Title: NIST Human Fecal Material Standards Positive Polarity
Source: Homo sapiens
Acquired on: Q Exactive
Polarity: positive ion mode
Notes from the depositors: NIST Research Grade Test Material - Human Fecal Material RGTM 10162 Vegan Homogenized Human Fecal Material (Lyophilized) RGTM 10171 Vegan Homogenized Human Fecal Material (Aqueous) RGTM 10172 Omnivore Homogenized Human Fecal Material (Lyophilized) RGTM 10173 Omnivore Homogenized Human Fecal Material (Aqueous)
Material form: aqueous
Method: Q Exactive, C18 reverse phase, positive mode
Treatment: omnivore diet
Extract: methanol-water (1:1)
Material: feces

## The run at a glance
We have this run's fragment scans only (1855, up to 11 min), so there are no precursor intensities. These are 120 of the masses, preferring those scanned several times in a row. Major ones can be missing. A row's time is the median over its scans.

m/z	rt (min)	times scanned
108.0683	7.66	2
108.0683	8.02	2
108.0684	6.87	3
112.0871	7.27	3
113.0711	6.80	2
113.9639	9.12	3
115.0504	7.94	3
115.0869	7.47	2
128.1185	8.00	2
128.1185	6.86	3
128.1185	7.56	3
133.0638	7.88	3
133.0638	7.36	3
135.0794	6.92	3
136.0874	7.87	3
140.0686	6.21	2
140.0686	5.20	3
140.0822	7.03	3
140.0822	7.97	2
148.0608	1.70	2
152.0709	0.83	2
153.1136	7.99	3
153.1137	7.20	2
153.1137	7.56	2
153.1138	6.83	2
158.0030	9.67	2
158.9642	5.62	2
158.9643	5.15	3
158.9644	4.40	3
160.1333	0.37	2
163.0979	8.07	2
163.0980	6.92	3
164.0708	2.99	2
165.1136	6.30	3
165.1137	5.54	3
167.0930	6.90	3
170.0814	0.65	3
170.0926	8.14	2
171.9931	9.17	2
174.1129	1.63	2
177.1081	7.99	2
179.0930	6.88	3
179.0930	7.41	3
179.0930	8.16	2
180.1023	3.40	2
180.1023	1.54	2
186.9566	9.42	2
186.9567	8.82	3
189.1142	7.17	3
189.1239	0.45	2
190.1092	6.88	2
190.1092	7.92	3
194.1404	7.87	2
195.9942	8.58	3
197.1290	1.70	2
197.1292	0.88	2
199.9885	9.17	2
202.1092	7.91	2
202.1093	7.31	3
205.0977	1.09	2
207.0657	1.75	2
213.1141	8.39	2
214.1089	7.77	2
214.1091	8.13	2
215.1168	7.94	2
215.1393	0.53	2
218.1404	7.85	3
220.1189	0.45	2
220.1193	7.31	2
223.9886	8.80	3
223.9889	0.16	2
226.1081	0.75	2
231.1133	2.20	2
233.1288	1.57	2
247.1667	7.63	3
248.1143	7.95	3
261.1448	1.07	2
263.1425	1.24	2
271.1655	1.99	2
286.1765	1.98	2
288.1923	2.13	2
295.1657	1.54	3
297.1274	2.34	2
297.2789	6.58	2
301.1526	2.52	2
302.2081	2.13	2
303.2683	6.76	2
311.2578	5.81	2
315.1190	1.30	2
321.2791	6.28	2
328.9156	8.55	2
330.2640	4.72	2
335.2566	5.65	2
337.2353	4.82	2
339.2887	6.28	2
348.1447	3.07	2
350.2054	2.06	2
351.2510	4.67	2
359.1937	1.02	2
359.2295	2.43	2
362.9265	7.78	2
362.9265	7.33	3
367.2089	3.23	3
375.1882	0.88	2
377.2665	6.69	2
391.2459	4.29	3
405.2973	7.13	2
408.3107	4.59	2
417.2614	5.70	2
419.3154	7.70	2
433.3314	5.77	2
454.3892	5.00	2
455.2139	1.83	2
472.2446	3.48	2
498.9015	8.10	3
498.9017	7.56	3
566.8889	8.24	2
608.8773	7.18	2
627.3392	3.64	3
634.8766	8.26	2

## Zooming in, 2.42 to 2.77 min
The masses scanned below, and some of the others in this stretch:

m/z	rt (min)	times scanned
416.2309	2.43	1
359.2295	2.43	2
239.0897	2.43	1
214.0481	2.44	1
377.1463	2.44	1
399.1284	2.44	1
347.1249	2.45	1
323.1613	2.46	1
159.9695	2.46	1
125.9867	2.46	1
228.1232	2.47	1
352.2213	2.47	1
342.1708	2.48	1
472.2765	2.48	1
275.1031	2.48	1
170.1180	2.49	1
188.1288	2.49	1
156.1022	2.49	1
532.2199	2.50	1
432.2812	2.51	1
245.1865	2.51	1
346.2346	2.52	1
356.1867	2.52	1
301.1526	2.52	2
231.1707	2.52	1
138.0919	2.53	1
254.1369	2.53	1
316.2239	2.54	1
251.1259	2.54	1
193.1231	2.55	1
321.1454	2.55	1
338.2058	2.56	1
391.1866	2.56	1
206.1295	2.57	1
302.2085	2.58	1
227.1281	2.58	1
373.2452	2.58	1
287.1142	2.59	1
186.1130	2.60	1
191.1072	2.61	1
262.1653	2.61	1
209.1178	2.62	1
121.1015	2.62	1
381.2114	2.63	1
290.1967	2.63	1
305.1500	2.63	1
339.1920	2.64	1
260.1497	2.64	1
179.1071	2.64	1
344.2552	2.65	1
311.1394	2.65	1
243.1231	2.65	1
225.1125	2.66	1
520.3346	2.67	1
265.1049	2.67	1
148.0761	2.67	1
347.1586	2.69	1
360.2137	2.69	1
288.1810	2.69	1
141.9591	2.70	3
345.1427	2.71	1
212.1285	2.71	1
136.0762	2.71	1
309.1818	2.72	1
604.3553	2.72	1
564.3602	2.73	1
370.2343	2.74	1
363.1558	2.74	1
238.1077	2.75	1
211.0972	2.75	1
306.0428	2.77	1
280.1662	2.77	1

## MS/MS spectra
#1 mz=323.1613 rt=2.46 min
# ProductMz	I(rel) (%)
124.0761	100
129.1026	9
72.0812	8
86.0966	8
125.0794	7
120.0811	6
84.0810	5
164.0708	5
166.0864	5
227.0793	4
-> Tentative composition C16H23N2O5+. This scan alone may not settle the call.
Peaks: 166.0864: C9H12NO2+ | 164.0708: C9H10NO2+ | 129.1026: C6H13N2O+ | 124.0761: C7H10NO+ | 120.0811: C8H10N+ | 86.0966: C5H12N+ | 84.0810: C5H10N+ | 72.0812: C4H10N+

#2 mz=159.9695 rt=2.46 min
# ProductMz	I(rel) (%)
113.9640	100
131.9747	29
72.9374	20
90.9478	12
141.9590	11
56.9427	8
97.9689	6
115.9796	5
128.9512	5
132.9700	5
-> Likely inorganic or metal-containing ion.

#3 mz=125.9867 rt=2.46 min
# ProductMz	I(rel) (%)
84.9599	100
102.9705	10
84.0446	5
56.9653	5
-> Probably not a sample metabolite as such: calcium adduct ion, CaC3H4NO2+.

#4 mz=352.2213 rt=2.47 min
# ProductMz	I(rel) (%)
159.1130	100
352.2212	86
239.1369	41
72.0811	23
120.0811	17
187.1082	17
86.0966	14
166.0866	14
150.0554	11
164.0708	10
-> C16H31N3NaO4+; most likely C16H31N3O4 as [M+Na]+. No structure assigned.
Peaks: 352.2212: C16H31N3NaO4+ precursor | 239.1369: C10H20N2NaO3+ | 187.1082: C8H15N2O3+ | 166.0866: C9H12NO2+ | 164.0708: C9H10NO2+ | 159.1130: C7H15N2O2+ | 150.0554: C8H8NO2+ | 120.0811: C8H10N+ | 86.0966: C5H12N+ | 72.0811: C4H10N+

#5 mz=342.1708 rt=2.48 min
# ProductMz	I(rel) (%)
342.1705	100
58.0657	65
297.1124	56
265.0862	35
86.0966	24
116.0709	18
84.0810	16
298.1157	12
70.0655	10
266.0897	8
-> Ion formula C20H24NO4+; adduct and structure open. Class: Aporphines.
Peaks: 342.1705: C20H24NO4+ precursor | 297.1124: C18H17O4+ loss of C2H7N | 265.0862: C17H13O3+ | 116.0709: C5H10NO2+ | 86.0966: C5H12N+ | 84.0810: C5H10N+ | 70.0655: C4H8N+ | 58.0657: C3H8N+

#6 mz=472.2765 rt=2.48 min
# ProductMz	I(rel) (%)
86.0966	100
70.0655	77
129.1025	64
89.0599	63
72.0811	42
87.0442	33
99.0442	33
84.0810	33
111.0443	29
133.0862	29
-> Ion formula C20H42NO11+; adduct and structure open. This scan alone may not settle the call.
Peaks: 133.0862: C6H13O3+ | 111.0443: C6H7O2+ | 99.0442: C5H7O2+ | 89.0599: C4H9O2+ | 87.0442: C4H7O2+

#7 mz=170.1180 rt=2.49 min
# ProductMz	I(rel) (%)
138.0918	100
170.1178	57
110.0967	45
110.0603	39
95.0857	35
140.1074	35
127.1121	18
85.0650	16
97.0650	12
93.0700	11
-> C9H16NO2+; most likely C9H15NO2 as [M+H]+. No structure assigned.
Peaks: 170.1178: C9H16NO2+ precursor | 140.1074: C8H14NO+ loss of CH2O | 138.0918: C8H12NO+ loss of CH4O | 127.1121: C8H15O+ loss of HNCO | 110.0967: C7H12N+ loss of C2H4O2 | 110.0603: C6H8NO+ loss of C3H8O | 97.0650: C6H9O+ loss of C3H7NO | 95.0857: C7H11+ loss of C2H5NO2 | 93.0700: C7H9+ loss of C2H7NO2 | 85.0650: C5H9O+ loss of C4H7NO

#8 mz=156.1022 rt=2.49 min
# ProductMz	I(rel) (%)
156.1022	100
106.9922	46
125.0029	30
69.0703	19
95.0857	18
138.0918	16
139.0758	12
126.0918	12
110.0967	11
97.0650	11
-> C8H14NO2+; most likely C8H13NO2 as [M+H]+. No structure assigned.
Peaks: 156.1022: C8H14NO2+ precursor | 139.0758: C8H11O2+ loss of NH3 | 138.0918: C8H12NO+ loss of H2O | 126.0918: C7H12NO+ loss of CH2O | 110.0967: C7H12N+ loss of CH2O2 | 97.0650: C6H9O+ loss of C2H5NO | 95.0857: C7H11+ loss of CH3NO2 | 69.0703: C5H9+ loss of C3H5NO2

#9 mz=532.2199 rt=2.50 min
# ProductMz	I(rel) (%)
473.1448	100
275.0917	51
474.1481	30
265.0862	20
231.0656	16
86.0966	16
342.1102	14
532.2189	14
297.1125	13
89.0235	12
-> By mass alone: 89.0235 C3H5O3+, 86.0966 C5H12N+. Commonly read as 86.0966 (leucine or isoleucine immonium), though other structures fit. Ranked ion formulas (unconfirmed): C27H34NO10+, score 0.14. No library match.

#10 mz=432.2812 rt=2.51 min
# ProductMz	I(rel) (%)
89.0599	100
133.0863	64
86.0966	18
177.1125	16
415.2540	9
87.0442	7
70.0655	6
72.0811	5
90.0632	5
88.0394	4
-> [M+NH4]+ of C18H38O10, probably Nonaethylene glycol, OCCOCCOCCOCCOCCOCCOCCOCCOCCO. Class: Organooxygen compounds.
Peaks: 415.2540: C18H39O10+ loss of NH3 | 177.1125: C8H17O4+ (*CCOCCOCCOCCO) | 133.0863: C6H13O3+ (*CCOCCOCCO) | 89.0599: C4H9O2+ (*CCOCCO) | 87.0442: C4H7O2+
Possible structures for C18H38O10 [M+NH4]+ (probability): Nonaethylene glycol, OCCOCCOCCOCCOCCOCCOCCOCCOCCO, p=0.83 | none of these, p=0.17

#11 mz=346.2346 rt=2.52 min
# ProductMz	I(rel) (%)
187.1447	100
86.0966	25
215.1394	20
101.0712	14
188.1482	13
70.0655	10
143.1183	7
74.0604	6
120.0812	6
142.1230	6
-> C16H32N3O5+; most likely C16H31N3O5 as [M+H]+. No structure assigned.
Peaks: 215.1394: C10H19N2O3+ | 187.1447: C9H19N2O2+ | 143.1183: C7H15N2O+ | 142.1230: C8H16NO+ | 120.0812: C8H10N+ | 101.0712: C4H9N2O+ | 86.0966: C5H12N+ | 74.0604: C3H8NO+ | 70.0655: C4H8N+
Possible structures for C16H31N3O5 [M+H]+ (probability): Thr-Ile-Ile, CCC(C)C(NC(=O)C(NC(=O)C(N)C(C)O)C(C)CC)C(=O)O, p=0.13 | Thr-Ile-Leu, CCC(C)C(NC(=O)C(N)C(C)O)C(=O)NC(CC(C)C)C(=O)O, p=0.07 | Thr-Leu-Ile, CCC(C)C(NC(=O)C(CC(C)C)NC(=O)C(N)C(C)O)C(=O)O, p=0.05 | none of these, p=0.75

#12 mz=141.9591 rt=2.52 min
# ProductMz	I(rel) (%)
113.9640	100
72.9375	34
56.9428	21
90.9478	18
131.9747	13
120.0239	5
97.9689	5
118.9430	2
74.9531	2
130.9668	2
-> Likely inorganic or metal-containing ion.

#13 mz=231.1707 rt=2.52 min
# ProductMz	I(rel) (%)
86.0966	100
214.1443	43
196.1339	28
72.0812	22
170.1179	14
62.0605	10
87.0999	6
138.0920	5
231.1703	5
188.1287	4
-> C11H23N2O3+; most likely C11H22N2O3 as [M+H]+. No structure assigned. Class: Carboxylic acids and derivatives.
Peaks: 231.1703: C11H23N2O3+ precursor | 214.1443: C11H20NO3+ loss of NH3 | 196.1339: C11H18NO2+ loss of H2O + NH3 | 188.1287: C9H18NO3+ loss of C2H5N | 170.1179: C9H16NO2+ loss of C2H7NO | 138.0920: C8H12NO+ | 86.0966: C5H12N+ | 72.0812: C4H10N+ | 62.0605: C2H8NO+
Possible structures for C11H22N2O3 [M+H]+ (probability): Valylleucine, CC(C)CC(NC(=O)C(N)C(C)C)C(=O)O, p=0.17 | ValylIsoleucine, CCC(C)C(NC(=O)C(N)C(C)C)C(=O)O, p=0.11 | none of these, p=0.72

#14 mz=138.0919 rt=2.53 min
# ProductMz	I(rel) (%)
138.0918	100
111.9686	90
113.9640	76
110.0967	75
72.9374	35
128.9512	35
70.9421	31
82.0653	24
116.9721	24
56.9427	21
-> Appears at about the same time as scan 8, and the two masses fit one molecule, C8H13NO2, as [M+H]+ there and [M+H-H2O]+ here. The ion is then C8H12NO+.

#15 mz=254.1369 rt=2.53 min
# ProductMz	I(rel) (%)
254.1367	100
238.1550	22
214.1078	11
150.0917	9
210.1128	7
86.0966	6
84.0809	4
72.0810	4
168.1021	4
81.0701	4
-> Ion formula C11H21NNaO4+; adduct and structure open. This ion alone may not settle the call.

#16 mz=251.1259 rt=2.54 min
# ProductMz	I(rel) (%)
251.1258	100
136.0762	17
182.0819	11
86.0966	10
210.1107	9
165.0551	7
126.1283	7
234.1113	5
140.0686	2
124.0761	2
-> By mass alone: 86.0966 C5H12N+. Commonly read as 86.0966 (leucine or isoleucine immonium), though other structures fit. No confident formula. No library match.

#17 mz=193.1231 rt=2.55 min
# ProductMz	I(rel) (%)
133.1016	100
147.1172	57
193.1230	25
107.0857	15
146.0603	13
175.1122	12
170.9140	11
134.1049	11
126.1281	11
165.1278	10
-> [M+H-H2O]+ of C12H18O3, probably Jasmonic acid, CCC=CCC1C(=O)CCC1CC(=O)O.
Peaks: 193.1230: C12H17O2+ precursor | 175.1122: C12H15O+ loss of H2O | 165.1278: C11H17O+ loss of CO | 147.1172: C11H15+ loss of CH2O2 | 133.1016: C10H13+ loss of C2H4O2 | 107.0857: C8H11+ loss of C4H6O2
Possible structures for C12H18O3 [M+H-H2O]+ (probability): Jasmonic acid, CCC=CCC1C(=O)CCC1CC(=O)O, p=0.72 | none of these, p=0.28

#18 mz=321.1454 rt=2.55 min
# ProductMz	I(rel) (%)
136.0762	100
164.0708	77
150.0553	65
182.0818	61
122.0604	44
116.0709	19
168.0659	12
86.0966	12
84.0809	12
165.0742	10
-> Tentative composition C16H21N2O5+. The call may need more than this one scan.
Peaks: 182.0818: C9H12NO3+ | 168.0659: C8H10NO3+ | 164.0708: C9H10NO2+ | 150.0553: C8H8NO2+ | 136.0762: C8H10NO+ | 122.0604: C7H8NO+ | 116.0709: C5H10NO2+ | 86.0966: C5H12N+ | 84.0809: C5H10N+

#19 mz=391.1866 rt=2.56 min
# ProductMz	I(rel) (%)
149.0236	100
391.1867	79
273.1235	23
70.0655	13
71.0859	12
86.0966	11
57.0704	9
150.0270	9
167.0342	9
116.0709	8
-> Ranked ion formulas (unconfirmed): C20H27N2O6+, score 0.71. Assuming C20H27N2O6+: peaks explained: 273.1235 C15H17N2O3+, 167.0342 C8H7O4+, 149.0236 C8H5O3+, 116.0709 C5H10NO2+, 86.0966 C5H12N+, 71.0859 C5H11+, 70.0655 C4H8N+, 57.0704 C4H9+. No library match.

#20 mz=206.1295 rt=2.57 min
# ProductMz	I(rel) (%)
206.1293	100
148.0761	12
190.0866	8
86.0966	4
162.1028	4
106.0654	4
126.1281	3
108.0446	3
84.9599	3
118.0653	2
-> By mass alone: 162.1028 C9H12N3+, 126.1281 C8H16N+, 118.0653 C8H8N+, 108.0446 C6H6NO+, 106.0654 C7H8N+, 86.0966 C5H12N+. Commonly read as 86.0966 (leucine or isoleucine immonium), though other structures fit. No confident formula. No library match.

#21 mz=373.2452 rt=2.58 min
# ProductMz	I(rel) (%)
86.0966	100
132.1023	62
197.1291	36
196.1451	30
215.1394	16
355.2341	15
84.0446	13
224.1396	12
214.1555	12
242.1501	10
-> [M+H]+ of C17H32N4O5; a weak lead is Gln-Leu-Ile, CCC(C)C(NC(=O)C(CC(C)C)NC(=O)C(N)CCC(N)=O)C(=O)O or something close to it. Class: Carboxylic acids and derivatives.
Peaks: 355.2341: C17H31N4O4+ loss of H2O | 242.1501: C11H20N3O3+ | 224.1396: C11H18N3O2+ | 215.1394: C10H19N2O3+ | 214.1555: C10H20N3O2+ | 197.1291: C10H17N2O2+ | 196.1451: C10H18N3O+ | 132.1023: C6H14NO2+ | 86.0966: C5H12N+ | 84.0446: C4H6NO+

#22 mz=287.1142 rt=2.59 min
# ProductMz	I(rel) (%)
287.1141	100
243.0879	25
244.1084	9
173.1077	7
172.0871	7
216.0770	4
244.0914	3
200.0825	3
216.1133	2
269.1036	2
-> [M+H]+ of C14H14N4O3, probably 10-(2-hydroxyethyl)-7,8-dimethylbenzo[g]pteridine-2,4-dione, Cc1cc2nc3c(=O)[nH]c(=O)nc-3n(CCO)c2cc1C. Class: Pteridines and derivatives.
Peaks: 287.1141: C14H15N4O3+ precursor | 269.1036: C14H13N4O2+ loss of H2O | 244.1084: C13H14N3O2+ loss of HNCO | 243.0879: C12H11N4O2+ loss of C2H4O | 216.1133: C12H14N3O+ loss of C2HNO2 | 216.0770: C11H10N3O2+ loss of C3H5NO | 200.0825: C11H10N3O+ loss of C3H5NO2 | 173.1077: C11H13N2+ | 172.0871: C10H10N3+
Possible structures for C14H14N4O3 [M+H]+ (probability): 10-(2-hydroxyethyl)-7,8-dimethylbenzo[g]pteridine-2,4-dione, Cc1cc2nc3c(=O)[nH]c(=O)nc-3n(CCO)c2cc1C, p=0.76 | none of these, p=0.24

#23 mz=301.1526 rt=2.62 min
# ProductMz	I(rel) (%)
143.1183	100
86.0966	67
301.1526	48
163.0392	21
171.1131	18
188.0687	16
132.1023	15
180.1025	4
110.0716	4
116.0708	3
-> [M+Na]+ of C15H22N2O3; a weak lead is Phenylalanylisoleucine, CCC(C)C(NC(=O)C(N)Cc1ccccc1)C(=O)O or something close to it. Class: Carboxylic acids and derivatives. This ion alone may not settle the call.
Peaks: 301.1526: C15H22N2NaO3+ precursor | 188.0687: C9H11NNaO2+ | 180.1025: C10H14NO2+ | 171.1131: C8H15N2O2+ | 163.0392: C9H7O3+ | 143.1183: C7H15N2O+ | 132.1023: C6H14NO2+ | 86.0966: C5H12N+

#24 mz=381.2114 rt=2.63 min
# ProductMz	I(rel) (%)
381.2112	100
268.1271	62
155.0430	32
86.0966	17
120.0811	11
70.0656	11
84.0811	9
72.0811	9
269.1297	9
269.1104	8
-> C16H30N4NaO5+; most likely C16H30N4O5 as [M+Na]+. No structure assigned.
Peaks: 381.2112: C16H30N4NaO5+ precursor | 269.1104: C10H18N2NaO5+ | 268.1271: C10H19N3NaO4+ | 155.0430: C4H8N2NaO3+ | 120.0811: C8H10N+ | 86.0966: C5H12N+ | 84.0811: C5H10N+ | 72.0811: C4H10N+ | 70.0656: C4H8N+

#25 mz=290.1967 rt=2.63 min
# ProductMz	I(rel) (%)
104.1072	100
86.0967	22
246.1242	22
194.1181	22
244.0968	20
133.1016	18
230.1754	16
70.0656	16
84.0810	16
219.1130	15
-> Tentative composition C14H28NO5+.
Peaks: 230.1754: C12H24NO3+ loss of C2H4O2 | 194.1181: C11H16NO2+ | 133.1016: C10H13+ | 104.1072: C5H14NO+ | 86.0967: C5H12N+ | 84.0810: C5H10N+ | 70.0656: C4H8N+

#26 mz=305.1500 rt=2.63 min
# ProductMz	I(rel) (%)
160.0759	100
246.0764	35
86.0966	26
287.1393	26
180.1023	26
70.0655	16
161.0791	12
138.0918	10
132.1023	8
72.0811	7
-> Tentative composition C16H21N2O4+. This scan alone may not settle the call.
Peaks: 287.1393: C16H19N2O3+ loss of H2O | 246.0764: C13H12NO4+ loss of C3H9N | 180.1023: C10H14NO2+ | 160.0759: C10H10NO+ | 138.0918: C8H12NO+ | 132.1023: C6H14NO2+ | 86.0966: C5H12N+ | 72.0811: C4H10N+ | 70.0655: C4H8N+

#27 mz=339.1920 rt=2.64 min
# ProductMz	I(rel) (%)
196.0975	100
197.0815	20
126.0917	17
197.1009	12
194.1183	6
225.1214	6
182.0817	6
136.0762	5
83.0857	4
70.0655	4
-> By mass alone: 126.0917 C7H12NO+. Ranked ion formulas (unconfirmed): C17H27N2O5+, score 0.32. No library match.

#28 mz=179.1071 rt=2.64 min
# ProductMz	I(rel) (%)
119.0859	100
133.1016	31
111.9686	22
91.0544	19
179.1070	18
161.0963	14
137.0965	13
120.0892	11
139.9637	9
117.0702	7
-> C11H15O2+; most likely C11H14O2 as [M+H]+. No structure assigned.
Peaks: 179.1070: C11H15O2+ precursor | 161.0963: C11H13O+ loss of H2O | 137.0965: C9H13O+ loss of C2H2O | 133.1016: C10H13+ loss of CH2O2 | 119.0859: C9H11+ loss of C2H4O2 | 117.0702: C9H9+ loss of C2H6O2 | 91.0544: C7H7+ loss of C4H8O2

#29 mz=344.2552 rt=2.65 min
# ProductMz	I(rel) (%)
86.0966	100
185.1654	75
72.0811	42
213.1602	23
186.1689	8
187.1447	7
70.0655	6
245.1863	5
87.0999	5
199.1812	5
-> C17H34N3O4+; most likely C17H33N3O4 as [M+H]+. No structure assigned. Class: Polypeptides.
Peaks: 245.1863: C12H25N2O3+ loss of C5H9NO | 213.1602: C11H21N2O2+ | 199.1812: C11H23N2O+ | 187.1447: C9H19N2O2+ | 185.1654: C10H21N2O+ | 86.0966: C5H12N+ | 72.0811: C4H10N+ | 70.0655: C4H8N+
Possible structures for C17H33N3O4 [M+H]+ (probability): Val-Ile-Ile, CCC(C)C(NC(=O)C(NC(=O)C(N)C(C)C)C(C)CC)C(=O)O, p=0.06 | Val-Ile-Leu, CCC(C)C(NC(=O)C(N)C(C)C)C(=O)NC(CC(C)C)C(=O)O, p=0.04 | Val-Leu-Ile, CCC(C)C(NC(=O)C(CC(C)C)NC(=O)C(N)C(C)C)C(=O)O, p=0.03 | none of these, p=0.87

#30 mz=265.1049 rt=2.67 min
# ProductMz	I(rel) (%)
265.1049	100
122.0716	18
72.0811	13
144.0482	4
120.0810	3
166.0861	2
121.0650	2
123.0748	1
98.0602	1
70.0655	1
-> Ranked ion formulas (unconfirmed): C10H13N6O3+, score 0.59. The first would be C10H12N6O3 as [M+H]+. Assuming C10H13N6O3+: assigned product ions: 122.0716 C6H8N3+, 98.0602 C5H8NO+, 72.0811 C4H10N+, 70.0655 C4H8N+. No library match.

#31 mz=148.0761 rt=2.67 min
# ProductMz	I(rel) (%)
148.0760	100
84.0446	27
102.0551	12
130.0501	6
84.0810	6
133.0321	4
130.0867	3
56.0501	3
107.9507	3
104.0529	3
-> Tentative composition C9H10NO+.

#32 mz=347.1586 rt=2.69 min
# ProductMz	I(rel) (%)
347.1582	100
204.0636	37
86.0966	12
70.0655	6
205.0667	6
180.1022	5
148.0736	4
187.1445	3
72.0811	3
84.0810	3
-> Tentative composition C16H24N2NaO5+. This ion alone may not settle the call.
Peaks: 347.1582: C16H24N2NaO5+ precursor | 204.0636: C9H11NNaO3+ | 187.1445: C9H19N2O2+ | 180.1022: C10H14NO2+ | 148.0736: C7H11NNaO+ | 86.0966: C5H12N+ | 84.0810: C5H10N+ | 72.0811: C4H10N+ | 70.0655: C4H8N+

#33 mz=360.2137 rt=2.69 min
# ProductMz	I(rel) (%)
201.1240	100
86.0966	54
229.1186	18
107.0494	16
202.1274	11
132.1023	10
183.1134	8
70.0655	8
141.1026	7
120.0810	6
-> C16H30N3O6+; most likely C16H29N3O6 as [M+H]+. No structure assigned. Class: Polypeptides.
Peaks: 229.1186: C10H17N2O4+ | 201.1240: C9H17N2O3+ | 183.1134: C9H15N2O2+ | 141.1026: C7H13N2O+ | 132.1023: C6H14NO2+ | 120.0810: C8H10N+ | 107.0494: C7H7O+ | 86.0966: C5H12N+ | 70.0655: C4H8N+
Possible structures for C16H29N3O6 [M+H]+ (probability): Asp-Ile-Ile, CCC(C)C(NC(=O)C(NC(=O)C(N)CC(=O)O)C(C)CC)C(=O)O, p=0.11 | Asp-Leu-Ile, CCC(C)C(NC(=O)C(CC(C)C)NC(=O)C(N)CC(=O)O)C(=O)O, p=0.08 | Asp-Leu-Leu, CC(C)CC(NC(=O)C(CC(C)C)NC(=O)C(N)CC(=O)O)C(=O)O, p=0.07 | Asp-Ile-Leu, CCC(C)C(NC(=O)C(N)CC(=O)O)C(=O)NC(CC(C)C)C(=O)O, p=0.07 | none of these, p=0.67

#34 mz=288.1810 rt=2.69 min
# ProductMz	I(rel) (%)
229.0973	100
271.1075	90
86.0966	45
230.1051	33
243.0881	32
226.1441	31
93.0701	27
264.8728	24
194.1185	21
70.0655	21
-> Tentative composition C14H26NO5+. The call may need more than this one scan.

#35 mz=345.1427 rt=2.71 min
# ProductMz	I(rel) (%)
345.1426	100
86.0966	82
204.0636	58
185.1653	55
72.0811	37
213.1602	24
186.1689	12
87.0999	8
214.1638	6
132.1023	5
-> By mass alone: 132.1023 C6H14NO2+, 86.0966 C5H12N+, 72.0811 C4H10N+. Commonly read as 86.0966 (leucine or isoleucine immonium), though other structures fit. Ranked ion formulas (unconfirmed): C16H22N2NaO5+, score 0.30. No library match.

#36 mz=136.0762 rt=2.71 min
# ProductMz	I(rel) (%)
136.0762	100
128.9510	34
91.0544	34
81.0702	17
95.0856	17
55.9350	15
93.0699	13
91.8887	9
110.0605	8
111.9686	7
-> Ion formula C8H10NO+; adduct and structure open.

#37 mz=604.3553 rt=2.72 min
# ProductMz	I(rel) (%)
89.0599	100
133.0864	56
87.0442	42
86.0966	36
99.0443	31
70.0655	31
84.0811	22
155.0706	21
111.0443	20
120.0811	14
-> Tentative composition C26H54NO14+.
Peaks: 155.0706: C8H11O3+ | 133.0864: C6H13O3+ | 111.0443: C6H7O2+ | 99.0443: C5H7O2+ | 89.0599: C4H9O2+ | 87.0442: C4H7O2+

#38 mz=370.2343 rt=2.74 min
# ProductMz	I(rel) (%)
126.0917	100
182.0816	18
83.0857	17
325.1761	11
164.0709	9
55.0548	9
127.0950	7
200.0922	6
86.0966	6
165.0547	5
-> Mass differences fit C2H7N to 325.1761. Ranked ion formulas (unconfirmed): C18H32N3O5+, score 0.59. The first would be C18H31N3O5 as [M+H]+. Assuming C18H32N3O5+: assigned product ions: 325.1761 C16H25N2O5+, 200.0922 C9H14NO4+, 182.0816 C9H12NO3+, 165.0547 C9H9O3+, 164.0709 C9H10NO2+, 126.0917 C7H12NO+, 86.0966 C5H12N+, 83.0857 C6H11+, 55.0548 C4H7+. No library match.

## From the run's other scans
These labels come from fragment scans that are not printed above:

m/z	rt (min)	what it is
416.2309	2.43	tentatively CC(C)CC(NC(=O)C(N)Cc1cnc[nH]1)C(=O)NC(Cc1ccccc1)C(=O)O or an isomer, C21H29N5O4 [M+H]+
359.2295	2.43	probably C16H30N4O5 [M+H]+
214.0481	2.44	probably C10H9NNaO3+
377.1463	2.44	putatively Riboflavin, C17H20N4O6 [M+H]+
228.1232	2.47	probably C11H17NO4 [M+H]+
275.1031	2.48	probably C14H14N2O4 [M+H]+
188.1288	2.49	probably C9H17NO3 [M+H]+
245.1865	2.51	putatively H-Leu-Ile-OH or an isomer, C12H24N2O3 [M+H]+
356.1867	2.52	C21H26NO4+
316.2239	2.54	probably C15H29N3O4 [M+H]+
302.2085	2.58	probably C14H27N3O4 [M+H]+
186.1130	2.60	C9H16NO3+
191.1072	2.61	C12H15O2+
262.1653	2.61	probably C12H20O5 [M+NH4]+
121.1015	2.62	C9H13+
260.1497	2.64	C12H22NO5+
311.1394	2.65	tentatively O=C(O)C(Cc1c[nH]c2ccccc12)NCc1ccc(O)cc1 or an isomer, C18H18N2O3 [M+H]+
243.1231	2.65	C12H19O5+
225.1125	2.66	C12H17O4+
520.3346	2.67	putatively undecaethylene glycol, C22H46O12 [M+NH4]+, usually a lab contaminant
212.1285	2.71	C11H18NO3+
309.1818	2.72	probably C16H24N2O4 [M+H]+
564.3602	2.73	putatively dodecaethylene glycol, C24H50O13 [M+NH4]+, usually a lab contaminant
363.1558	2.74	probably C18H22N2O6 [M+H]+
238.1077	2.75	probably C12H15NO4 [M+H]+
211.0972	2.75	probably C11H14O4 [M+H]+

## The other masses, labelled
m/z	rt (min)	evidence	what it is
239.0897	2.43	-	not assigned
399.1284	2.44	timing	probably [M+Na]+ of the molecule that gives 377.1463 (putatively Riboflavin)
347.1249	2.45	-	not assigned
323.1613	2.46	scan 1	tentatively C16H23N2O5+
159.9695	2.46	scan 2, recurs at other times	probably an inorganic or metal-containing ion (perhaps background, or a peak's tail)
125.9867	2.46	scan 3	probably a calcium adduct ion
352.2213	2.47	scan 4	probably C16H31N3O4 [M+Na]+
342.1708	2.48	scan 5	C20H24NO4+
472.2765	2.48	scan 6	probably C20H42NO11+
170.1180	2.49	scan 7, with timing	probably [M+H-H2O]+ of the molecule that gives 188.1288 (C9H17NO3)
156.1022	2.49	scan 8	probably C8H13NO2 [M+H]+
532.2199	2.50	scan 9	not assigned
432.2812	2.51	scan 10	likely Nonaethylene glycol, C18H38O10 [M+NH4]+, usually a lab contaminant
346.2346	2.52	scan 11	probably C16H31N3O5 [M+H]+
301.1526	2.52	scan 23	tentatively Phenylalanylisoleucine or an isomer, C15H22N2O3 [M+Na]+
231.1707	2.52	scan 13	probably C11H22N2O3 [M+H]+
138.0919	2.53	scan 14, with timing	probably [M+H-H2O]+ of the molecule that gives 156.1022 (C8H13NO2)
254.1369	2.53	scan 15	probably C11H21NNaO4+
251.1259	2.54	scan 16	not assigned
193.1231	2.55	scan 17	likely Jasmonic acid, C12H18O3 [M+H-H2O]+
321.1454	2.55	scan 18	tentatively C16H21N2O5+
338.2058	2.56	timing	probably [M+Na]+ of the molecule that gives 316.2239 (C15H29N3O4)
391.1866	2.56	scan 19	not assigned
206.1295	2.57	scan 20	not assigned
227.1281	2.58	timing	probably [M+H-H2O]+ of the molecule that gives 262.1653 (C12H20O5)
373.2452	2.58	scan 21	tentatively Gln-Leu-Ile or an isomer, C17H32N4O5 [M+H]+
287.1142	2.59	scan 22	likely 10-(2-hydroxyethyl)-7,8-dimethylbenzo[g]pteridine-2,4-dione, C14H14N4O3 [M+H]+
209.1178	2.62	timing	probably [M+H-2H2O]+ of the molecule that gives 262.1653 (C12H20O5)
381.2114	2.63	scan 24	probably C16H30N4O5 [M+Na]+
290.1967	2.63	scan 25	tentatively C14H28NO5+
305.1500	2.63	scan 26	tentatively C16H21N2O4+
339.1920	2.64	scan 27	not assigned
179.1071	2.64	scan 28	probably C11H14O2 [M+H]+
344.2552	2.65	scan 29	probably C17H33N3O4 [M+H]+
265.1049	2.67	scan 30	not assigned
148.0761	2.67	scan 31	tentatively C9H10NO+
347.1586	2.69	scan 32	tentatively C16H24N2NaO5+
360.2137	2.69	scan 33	probably C16H29N3O6 [M+H]+
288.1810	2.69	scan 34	tentatively C14H26NO5+
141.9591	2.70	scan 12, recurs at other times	probably an inorganic or metal-containing ion (perhaps background, or a peak's tail)
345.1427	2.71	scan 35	not assigned
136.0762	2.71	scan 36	probably C8H10NO+
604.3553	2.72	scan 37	tentatively C26H54NO14+
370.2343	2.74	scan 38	not assigned
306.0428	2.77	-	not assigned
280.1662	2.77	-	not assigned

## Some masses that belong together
- At 2.44 min, 2 masses probably come from one molecule, putatively Riboflavin (C17H20N4O6): 377.1463 [M+H]+ and 399.1284 [M+Na]+.
- At 2.49 min, 2 masses probably come from one molecule, C9H17NO3: 188.1288 [M+H]+ and 170.1180 [M+H-H2O]+.
- At 2.49 min, 2 masses probably come from one molecule, C8H13NO2: 156.1022 [M+H]+ and 138.0919 [M+H-H2O]+.
- At 2.54 min, 2 masses probably come from one molecule, C15H29N3O4: 316.2239 [M+H]+ and 338.2058 [M+Na]+.
- At 2.61 min, 3 masses probably come from one molecule, C12H20O5: 262.1653 [M+NH4]+, 227.1281 [M+H-H2O]+ and 209.1178 [M+H-2H2O]+.